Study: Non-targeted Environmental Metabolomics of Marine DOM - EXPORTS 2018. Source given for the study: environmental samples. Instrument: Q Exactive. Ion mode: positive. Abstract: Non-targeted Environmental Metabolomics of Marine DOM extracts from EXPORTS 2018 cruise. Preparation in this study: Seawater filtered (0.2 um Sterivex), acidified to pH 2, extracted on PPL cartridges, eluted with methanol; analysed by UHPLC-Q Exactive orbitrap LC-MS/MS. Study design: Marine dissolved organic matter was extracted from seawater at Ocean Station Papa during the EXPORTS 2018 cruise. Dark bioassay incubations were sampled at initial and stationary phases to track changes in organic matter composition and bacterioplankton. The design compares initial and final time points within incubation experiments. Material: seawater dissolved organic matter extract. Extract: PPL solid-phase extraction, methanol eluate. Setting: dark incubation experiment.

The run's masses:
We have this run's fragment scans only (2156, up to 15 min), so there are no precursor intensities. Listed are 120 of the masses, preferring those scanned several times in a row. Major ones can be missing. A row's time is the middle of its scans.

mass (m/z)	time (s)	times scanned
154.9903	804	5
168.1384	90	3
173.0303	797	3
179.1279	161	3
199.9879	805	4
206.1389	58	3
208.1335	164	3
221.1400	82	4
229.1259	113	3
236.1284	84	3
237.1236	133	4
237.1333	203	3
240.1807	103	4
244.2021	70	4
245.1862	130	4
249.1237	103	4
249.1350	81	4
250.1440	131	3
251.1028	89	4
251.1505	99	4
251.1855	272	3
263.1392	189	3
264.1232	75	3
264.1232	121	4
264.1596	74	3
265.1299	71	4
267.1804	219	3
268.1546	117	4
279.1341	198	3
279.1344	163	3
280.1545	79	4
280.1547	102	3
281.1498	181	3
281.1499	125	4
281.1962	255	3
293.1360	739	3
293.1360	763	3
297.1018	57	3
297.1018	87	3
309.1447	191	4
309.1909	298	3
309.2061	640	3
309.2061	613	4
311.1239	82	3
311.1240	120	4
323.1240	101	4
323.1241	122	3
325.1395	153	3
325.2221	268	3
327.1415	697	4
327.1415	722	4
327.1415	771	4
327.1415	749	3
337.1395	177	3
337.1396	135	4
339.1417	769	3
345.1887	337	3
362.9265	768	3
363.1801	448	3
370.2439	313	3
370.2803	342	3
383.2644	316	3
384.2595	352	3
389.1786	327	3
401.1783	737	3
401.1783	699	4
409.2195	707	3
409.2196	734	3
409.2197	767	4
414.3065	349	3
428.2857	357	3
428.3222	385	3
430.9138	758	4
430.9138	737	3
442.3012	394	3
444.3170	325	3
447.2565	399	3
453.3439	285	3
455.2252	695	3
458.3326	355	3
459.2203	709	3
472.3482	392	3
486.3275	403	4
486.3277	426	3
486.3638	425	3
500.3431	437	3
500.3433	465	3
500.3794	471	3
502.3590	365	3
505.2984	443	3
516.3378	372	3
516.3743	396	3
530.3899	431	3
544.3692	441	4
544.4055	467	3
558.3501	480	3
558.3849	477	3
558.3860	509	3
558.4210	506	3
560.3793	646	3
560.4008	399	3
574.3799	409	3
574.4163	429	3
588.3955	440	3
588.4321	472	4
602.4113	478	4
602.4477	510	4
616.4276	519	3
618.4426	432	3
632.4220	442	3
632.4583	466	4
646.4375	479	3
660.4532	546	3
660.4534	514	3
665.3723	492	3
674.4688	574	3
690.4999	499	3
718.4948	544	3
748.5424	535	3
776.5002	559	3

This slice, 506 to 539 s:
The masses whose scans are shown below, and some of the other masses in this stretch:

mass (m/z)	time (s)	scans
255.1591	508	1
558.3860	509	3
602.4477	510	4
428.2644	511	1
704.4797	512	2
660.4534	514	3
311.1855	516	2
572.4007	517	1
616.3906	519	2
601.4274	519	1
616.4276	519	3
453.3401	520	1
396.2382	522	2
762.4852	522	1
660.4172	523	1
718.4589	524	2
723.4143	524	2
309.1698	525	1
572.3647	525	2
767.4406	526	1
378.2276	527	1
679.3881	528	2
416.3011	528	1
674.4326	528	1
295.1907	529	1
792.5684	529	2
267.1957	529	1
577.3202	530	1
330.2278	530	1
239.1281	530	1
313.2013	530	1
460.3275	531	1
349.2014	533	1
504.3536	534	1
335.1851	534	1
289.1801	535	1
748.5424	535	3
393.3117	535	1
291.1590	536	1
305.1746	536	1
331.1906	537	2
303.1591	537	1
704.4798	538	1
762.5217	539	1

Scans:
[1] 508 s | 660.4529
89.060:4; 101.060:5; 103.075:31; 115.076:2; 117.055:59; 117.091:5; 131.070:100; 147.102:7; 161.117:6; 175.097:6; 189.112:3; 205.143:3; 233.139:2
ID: Likely formula C31H62O13 ([M+NH4]+, ion C31H66NO13+).

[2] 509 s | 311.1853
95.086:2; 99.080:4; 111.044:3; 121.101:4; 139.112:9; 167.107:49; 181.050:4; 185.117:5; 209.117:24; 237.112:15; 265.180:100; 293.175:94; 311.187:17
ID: Fragments: 293.175 C17H25O4+, 265.180 C16H25O3+, 167.107 C10H15O2+. The ion is C17H27O5+.

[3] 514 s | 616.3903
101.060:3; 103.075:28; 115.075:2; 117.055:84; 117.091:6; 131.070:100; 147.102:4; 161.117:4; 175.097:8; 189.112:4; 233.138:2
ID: Likely formula C28H54O13 ([M+NH4]+, ion C28H58NO13+).

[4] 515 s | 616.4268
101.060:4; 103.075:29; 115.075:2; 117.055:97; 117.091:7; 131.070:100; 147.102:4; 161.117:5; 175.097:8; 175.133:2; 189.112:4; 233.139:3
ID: Likely formula C29H58O12 ([M+NH4]+, ion C29H62NO12+).

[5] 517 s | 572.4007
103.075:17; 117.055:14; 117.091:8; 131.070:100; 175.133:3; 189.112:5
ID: Fragment formulas: 131.070 C6H11O3+, 117.055 C5H9O3+, 103.075 C5H11O2+. Likely formula C27H54O11 ([M+NH4]+, ion C27H58NO11+). Likely class: Organooxygen compounds.
Ranked candidates for C27H54O11 [M+NH4]+:
- CC(O)COC(C)COC(C)COC(C)COC(C)COC(C)COC(C)COC(C)COC(C)C(=O)O (in silico), p=0.21
- CC(O)COC(C)COC(C)COC(C)C(=O)OC(C)COC(C)COC(C)COC(C)COC(C)CO, p=0.06
- CC(O)COC(C)COC(C)COC(C)COC(C)COC(C)COC(C)COC(C)COCCC(=O)O, p=0.04
- something else, p=0.69

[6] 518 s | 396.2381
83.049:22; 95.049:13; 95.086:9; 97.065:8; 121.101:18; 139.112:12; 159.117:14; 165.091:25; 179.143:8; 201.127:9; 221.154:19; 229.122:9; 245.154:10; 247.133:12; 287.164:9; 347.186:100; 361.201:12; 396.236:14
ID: Likely formula C21H30O6 ([M+NH4]+, ion C21H34NO6+).

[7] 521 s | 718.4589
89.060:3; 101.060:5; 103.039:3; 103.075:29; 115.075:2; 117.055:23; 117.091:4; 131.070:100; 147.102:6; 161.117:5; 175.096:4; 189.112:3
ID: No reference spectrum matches. Ranked ion formulas (unconfirmed): C33H68NO15+ 0.59. If right, neutral C33H64O15, [M+NH4]+. Low-mass fragments fit 147.102 C7H15O3+, 131.070 C6H11O3+, 117.055 C5H9O3+, 103.075 C5H11O2+, 101.060 C5H9O2+.

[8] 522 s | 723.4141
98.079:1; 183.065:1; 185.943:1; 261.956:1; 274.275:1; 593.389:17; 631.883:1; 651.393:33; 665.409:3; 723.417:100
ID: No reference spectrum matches. Formula: undetermined.

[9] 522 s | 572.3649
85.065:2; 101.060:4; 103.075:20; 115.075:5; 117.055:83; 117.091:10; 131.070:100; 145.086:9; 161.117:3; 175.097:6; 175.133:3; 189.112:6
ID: Likely formula C26H50O12 ([M+NH4]+, ion C26H54NO12+).
Ranked candidates for C26H50O12 [M+NH4]+:
- C=CCOCCOCCOCCOCCOCCOCCOCCOCCOCCOCCC(=O)OCC, p=0.11
- CCOC(=O)CCOCCOCCOCCOCCOCCOCCOCCOCCC(=O)OC(C)(C)C, p=0.05
- something else, p=0.84

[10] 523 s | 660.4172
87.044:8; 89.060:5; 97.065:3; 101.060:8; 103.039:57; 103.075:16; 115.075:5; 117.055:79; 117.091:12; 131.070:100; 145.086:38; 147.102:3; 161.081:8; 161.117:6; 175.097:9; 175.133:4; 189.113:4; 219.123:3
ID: Likely formula C30H58O14 ([M+NH4]+, ion C30H62NO14+).

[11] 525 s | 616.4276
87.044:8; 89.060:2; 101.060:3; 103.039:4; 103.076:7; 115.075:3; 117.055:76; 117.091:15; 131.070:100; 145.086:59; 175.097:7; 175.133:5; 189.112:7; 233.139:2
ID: Fragment formulas: 145.086 C7H13O3+, 131.070 C6H11O3+, 117.091 C6H13O2+, 117.055 C5H9O3+. Likely formula C29H58O12 ([M+NH4]+, ion C29H62NO12+).

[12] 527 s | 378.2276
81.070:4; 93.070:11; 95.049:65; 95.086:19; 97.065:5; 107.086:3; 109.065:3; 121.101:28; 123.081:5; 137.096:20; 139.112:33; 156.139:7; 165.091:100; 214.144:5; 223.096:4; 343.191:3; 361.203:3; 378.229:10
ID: The ion is C21H32NO5+.

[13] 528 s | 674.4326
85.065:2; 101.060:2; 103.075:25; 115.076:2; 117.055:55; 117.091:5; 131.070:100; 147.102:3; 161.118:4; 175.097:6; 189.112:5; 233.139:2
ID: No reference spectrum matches. Ranked ion formulas (unconfirmed): C31H64NO14+ 0.58. If right, neutral C31H60O14, [M+NH4]+. Low-mass fragments fit 131.070 C6H11O3+, 117.091 C6H13O2+, 117.055 C5H9O3+, 103.075 C5H11O2+.

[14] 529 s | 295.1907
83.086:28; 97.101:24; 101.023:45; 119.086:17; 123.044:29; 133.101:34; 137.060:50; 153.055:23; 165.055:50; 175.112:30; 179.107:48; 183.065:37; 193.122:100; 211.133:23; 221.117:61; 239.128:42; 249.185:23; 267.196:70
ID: The ion is C17H27O4+.

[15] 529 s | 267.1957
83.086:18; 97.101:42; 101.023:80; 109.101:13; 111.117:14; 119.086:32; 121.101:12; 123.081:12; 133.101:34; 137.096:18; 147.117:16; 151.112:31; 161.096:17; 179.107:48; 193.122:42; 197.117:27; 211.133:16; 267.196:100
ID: Fragment formulas: 179.107 C11H15O2+, 101.023 C4H5O3+, 97.101 C7H13+. The ion is C16H27O3+.

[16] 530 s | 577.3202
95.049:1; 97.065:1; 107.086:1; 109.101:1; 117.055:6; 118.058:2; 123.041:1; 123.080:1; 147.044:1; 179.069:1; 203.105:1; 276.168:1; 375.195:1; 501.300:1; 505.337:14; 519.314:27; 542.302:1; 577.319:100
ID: Appears at about the same time as scan 9, and together they fit one molecule, C26H50O12, as [M+NH4]+ there and [M+Na]+ here. That would make the ion C26H50NaO12+.

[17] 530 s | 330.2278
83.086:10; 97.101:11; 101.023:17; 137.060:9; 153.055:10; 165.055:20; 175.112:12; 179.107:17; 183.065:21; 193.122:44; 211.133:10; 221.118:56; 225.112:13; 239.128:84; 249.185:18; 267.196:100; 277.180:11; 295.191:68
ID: Assigned product ions: 295.191 C17H27O4+, 267.196 C16H27O3+, 249.185 C16H25O2+, 179.107 C11H15O2+, 165.055 C9H9O3+, 101.023 C4H5O3+. Likely formula C17H28O5 ([M+NH4]+, ion C17H32NO5+).

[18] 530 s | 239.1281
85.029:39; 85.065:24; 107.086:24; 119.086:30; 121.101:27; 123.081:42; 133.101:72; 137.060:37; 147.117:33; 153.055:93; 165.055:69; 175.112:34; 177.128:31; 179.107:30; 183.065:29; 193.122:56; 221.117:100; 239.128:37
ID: The ion is C13H19O4+.

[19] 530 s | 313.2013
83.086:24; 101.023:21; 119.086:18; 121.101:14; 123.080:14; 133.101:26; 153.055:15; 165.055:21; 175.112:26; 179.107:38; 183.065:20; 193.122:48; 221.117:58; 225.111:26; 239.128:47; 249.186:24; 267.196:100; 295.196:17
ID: Elutes with scan 17, and together they fit one molecule, C17H28O5, as [M+NH4]+ there and [M+H]+ here. The ion is then C17H29O5+.

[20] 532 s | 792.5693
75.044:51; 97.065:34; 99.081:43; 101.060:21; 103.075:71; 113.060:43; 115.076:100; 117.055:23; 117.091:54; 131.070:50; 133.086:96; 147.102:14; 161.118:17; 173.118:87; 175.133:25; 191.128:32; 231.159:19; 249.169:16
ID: Tentative composition C38H82NO15+.

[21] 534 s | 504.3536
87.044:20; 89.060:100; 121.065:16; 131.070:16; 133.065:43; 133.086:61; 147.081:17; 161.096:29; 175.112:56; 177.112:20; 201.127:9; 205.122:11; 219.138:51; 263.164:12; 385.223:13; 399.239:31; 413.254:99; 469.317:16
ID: Fragments: 133.086 C6H13O3+, 89.060 C4H9O2+. Likely formula C26H46O8 ([M+NH4]+, ion C26H50NO8+).

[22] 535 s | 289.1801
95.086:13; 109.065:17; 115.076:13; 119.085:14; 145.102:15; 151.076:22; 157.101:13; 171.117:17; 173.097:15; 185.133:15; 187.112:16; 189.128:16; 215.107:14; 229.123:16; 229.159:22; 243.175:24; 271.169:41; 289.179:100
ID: The ion is C18H25O3+.

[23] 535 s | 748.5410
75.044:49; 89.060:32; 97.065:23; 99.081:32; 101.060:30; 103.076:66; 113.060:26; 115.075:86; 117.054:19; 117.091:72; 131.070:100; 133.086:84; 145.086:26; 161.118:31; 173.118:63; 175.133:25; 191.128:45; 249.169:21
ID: Likely formula C36H74O14 ([M+NH4]+, ion C36H78NO14+).

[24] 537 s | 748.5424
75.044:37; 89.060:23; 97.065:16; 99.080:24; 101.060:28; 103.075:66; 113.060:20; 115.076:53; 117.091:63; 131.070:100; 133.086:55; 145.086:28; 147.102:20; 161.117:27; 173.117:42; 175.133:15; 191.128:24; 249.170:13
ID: Peaks explained: 131.070 C6H11O3+, 117.091 C6H13O2+, 103.075 C5H11O2+. Likely formula C36H74O14 ([M+NH4]+, ion C36H78NO14+).

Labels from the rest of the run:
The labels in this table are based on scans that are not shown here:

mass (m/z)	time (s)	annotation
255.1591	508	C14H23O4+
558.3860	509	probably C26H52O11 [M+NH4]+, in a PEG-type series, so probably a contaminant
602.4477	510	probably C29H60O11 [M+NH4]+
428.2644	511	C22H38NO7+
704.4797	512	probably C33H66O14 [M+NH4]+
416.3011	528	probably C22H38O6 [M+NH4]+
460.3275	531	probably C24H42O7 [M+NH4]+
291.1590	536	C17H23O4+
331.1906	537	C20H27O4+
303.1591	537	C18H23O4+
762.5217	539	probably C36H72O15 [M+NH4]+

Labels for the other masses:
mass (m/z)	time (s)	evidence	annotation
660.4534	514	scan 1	probably C31H62O13 [M+NH4]+
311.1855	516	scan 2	C17H27O5+
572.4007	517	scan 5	probably C27H54O11 [M+NH4]+
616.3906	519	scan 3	probably C28H54O13 [M+NH4]+, in a PEG-type series, so probably a contaminant
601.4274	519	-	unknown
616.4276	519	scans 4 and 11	probably C29H58O12 [M+NH4]+
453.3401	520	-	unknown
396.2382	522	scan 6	probably C21H30O6 [M+NH4]+
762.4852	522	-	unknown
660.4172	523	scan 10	probably C30H58O14 [M+NH4]+, in a PEG-type series, so probably a contaminant
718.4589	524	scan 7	unknown
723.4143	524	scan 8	unknown
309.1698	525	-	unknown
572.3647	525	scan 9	probably C26H50O12 [M+NH4]+, in a PEG-type series, so probably a contaminant
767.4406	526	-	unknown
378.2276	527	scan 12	C21H32NO5+
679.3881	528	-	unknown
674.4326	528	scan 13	unknown
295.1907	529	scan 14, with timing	probably [M+H-H2O]+ of the molecule that gives 313.2013 (C17H28O5)
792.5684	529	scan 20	tentatively C38H82NO15+
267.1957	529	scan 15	C16H27O3+
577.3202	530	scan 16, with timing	probably [M+Na]+ of the molecule that gives 572.3647 (C26H50O12), in a PEG-type series, so probably a contaminant
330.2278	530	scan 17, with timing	probably [M+NH4]+ of the molecule that gives 313.2013 (C17H28O5)
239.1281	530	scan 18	C13H19O4+
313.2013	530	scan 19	probably C17H28O5 [M+H]+
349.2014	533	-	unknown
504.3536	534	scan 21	probably C26H46O8 [M+NH4]+
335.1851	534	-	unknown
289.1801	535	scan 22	C18H25O3+
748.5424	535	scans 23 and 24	probably C36H74O14 [M+NH4]+
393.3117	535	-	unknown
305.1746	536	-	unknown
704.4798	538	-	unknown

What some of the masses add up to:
- At 525 s, 2 masses probably come from one molecule, C26H50O12, in a PEG-type series, so probably a contaminant: 572.3647 [M+NH4]+ and 577.3202 [M+Na]+.
- At 530 s, 3 masses probably come from one molecule, C17H28O5: 313.2013 [M+H]+, 330.2278 [M+NH4]+ and 295.1907 [M+H-H2O]+.